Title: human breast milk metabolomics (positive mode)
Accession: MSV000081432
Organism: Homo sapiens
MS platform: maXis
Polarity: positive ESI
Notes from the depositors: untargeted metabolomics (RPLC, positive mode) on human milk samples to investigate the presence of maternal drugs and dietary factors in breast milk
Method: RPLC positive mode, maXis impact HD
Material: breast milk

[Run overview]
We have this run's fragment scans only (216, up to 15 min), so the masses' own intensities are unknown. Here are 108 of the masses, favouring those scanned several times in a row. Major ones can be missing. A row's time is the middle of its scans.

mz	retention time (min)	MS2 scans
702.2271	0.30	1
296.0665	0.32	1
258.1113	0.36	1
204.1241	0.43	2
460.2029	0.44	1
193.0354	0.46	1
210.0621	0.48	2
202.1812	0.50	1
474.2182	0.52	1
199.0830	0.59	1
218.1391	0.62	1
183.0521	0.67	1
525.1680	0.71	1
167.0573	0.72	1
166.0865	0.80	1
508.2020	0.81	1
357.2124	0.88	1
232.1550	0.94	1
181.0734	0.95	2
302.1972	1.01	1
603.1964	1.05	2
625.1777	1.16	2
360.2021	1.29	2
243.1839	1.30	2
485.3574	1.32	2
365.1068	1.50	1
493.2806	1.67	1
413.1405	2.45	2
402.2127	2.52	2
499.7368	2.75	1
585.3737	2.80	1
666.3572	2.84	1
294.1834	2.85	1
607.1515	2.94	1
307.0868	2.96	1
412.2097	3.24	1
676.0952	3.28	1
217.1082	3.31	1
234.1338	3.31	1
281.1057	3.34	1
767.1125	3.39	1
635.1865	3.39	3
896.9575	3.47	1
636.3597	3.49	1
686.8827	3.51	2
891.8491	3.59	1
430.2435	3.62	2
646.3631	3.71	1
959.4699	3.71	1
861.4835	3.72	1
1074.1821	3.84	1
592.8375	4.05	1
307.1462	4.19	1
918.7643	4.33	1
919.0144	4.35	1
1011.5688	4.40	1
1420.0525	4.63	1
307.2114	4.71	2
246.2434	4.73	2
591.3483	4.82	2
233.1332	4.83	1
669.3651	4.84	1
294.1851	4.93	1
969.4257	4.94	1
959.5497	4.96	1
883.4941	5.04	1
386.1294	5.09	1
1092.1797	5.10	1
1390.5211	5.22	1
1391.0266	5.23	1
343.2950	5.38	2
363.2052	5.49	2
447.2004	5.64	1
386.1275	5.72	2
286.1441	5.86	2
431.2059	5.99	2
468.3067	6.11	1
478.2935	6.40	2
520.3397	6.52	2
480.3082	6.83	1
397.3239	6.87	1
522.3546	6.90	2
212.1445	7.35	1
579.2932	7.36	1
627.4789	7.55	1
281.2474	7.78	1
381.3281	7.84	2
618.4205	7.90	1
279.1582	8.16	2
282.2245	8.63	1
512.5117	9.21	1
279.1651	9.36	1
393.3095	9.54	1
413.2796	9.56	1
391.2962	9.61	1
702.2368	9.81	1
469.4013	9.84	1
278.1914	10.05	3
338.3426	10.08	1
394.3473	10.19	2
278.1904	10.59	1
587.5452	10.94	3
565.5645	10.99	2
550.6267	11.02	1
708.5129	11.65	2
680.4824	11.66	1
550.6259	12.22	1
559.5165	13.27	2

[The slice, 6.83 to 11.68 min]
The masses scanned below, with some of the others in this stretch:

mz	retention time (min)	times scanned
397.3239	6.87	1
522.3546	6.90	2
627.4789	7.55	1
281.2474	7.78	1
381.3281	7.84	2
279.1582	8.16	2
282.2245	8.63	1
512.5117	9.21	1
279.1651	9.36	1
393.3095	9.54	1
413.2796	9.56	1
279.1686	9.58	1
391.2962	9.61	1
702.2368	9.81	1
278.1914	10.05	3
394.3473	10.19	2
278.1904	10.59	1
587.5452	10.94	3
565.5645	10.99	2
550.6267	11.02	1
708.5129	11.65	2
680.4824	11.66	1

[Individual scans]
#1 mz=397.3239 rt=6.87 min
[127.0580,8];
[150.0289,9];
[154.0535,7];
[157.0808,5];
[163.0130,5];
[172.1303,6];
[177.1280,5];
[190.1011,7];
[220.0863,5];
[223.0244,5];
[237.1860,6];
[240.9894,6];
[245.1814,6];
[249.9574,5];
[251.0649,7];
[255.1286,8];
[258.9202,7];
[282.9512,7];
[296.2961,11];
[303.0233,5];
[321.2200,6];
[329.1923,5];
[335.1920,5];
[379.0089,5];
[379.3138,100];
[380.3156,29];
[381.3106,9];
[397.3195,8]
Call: Losses from the precursor: H2O to 379.3138. Candidate ion formulas, none certain: C26H41N2O+, score 0.45.

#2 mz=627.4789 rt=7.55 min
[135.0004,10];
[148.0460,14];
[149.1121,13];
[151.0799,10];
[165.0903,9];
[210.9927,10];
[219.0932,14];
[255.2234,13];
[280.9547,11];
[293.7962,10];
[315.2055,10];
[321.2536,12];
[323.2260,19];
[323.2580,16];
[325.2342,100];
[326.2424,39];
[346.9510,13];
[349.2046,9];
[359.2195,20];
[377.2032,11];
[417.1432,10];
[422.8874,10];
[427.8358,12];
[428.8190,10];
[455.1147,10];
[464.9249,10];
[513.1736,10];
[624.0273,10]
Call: Tentative composition C34H68NaO8+. This ion alone may not settle the call. Some main peaks are unassigned, so the spectrum may be mixed.

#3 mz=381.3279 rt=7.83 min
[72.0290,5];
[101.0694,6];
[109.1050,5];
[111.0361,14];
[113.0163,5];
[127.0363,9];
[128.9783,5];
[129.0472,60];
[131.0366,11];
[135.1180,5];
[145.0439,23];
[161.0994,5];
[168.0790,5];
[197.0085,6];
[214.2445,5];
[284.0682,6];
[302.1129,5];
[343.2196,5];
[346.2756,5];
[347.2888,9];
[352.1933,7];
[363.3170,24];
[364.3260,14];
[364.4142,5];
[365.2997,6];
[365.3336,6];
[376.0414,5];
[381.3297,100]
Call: Losses from the precursor: H2O to 363.3170. Small ions: 135.1180 C10H15+.

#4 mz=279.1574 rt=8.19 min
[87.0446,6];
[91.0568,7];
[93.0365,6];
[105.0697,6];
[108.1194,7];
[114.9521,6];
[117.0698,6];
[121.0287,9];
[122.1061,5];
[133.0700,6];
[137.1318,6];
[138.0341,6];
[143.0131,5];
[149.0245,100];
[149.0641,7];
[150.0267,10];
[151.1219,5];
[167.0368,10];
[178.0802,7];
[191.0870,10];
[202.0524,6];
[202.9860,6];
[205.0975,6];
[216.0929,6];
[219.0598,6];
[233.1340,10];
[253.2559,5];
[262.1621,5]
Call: C16H23O4+; most likely C16H22O4 as [M+H]+. No structure assigned. (p = 0.84)

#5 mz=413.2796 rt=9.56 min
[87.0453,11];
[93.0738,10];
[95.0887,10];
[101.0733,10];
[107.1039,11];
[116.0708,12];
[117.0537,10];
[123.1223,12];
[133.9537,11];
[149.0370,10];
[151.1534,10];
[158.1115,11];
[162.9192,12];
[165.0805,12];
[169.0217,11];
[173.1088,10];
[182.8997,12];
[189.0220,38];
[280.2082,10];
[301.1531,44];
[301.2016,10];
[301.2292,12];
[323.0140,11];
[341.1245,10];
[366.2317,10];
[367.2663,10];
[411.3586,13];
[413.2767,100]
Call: Small ions: 117.0537 C5H9O3+, 116.0708 C5H10NO2+, 87.0453 C4H7O2+.

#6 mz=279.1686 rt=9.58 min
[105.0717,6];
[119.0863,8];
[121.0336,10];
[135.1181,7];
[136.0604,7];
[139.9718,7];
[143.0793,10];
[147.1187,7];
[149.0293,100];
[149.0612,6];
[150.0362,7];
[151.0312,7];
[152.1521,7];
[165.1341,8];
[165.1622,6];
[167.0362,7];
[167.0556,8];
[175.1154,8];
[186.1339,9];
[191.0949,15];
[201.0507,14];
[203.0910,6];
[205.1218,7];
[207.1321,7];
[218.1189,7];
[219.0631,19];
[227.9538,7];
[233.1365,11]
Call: Small ions: 135.1181 C10H15+, 119.0863 C9H11+.

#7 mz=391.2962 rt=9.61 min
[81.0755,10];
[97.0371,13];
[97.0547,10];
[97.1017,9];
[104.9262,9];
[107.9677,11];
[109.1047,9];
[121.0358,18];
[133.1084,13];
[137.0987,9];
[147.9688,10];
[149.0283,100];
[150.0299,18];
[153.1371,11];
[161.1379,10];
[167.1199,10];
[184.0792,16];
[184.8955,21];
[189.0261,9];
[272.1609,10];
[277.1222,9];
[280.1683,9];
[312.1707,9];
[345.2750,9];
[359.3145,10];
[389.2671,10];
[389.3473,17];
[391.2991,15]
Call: Small ions: 167.1199 C9H15N2O+, 97.1017 C7H13+.

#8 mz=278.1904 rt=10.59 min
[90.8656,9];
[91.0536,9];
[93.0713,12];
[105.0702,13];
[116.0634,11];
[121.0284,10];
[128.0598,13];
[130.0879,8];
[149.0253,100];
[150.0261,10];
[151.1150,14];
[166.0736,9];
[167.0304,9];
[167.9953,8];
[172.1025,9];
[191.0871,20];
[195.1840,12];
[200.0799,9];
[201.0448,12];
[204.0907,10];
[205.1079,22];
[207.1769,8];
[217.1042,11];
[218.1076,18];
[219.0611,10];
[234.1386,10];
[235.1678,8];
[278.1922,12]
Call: Tentative composition C20H24N+.

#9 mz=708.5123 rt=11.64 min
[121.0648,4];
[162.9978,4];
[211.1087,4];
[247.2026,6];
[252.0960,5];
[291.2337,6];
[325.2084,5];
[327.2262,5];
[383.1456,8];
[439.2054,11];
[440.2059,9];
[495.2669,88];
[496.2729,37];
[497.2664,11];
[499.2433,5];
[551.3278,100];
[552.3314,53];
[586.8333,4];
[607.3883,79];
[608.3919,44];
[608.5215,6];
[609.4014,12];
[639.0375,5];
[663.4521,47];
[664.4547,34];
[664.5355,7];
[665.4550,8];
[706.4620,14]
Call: Losses from the precursor: C2H7N to 663.4521. Candidate ion formulas, none certain: C37H76NO7P2+, score 0.12.

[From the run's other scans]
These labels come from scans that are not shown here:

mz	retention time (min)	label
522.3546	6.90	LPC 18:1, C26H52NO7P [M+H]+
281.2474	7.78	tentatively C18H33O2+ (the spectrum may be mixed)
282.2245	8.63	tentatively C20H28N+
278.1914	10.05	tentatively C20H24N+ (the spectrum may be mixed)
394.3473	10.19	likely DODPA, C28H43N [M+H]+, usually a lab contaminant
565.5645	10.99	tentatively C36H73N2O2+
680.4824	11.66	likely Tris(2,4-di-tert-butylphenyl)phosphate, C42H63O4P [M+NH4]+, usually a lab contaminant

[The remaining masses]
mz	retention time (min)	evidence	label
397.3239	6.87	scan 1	unlabelled
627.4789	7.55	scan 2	tentatively C34H68NaO8+ (the spectrum may be mixed)
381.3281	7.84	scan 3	unlabelled
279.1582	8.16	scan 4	probably C16H22O4 [M+H]+
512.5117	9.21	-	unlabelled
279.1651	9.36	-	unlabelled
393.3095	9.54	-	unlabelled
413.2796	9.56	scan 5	unlabelled
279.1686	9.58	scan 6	unlabelled
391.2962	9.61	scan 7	unlabelled
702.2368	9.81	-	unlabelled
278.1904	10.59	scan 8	tentatively C20H24N+
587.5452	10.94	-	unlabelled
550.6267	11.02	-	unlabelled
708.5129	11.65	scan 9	unlabelled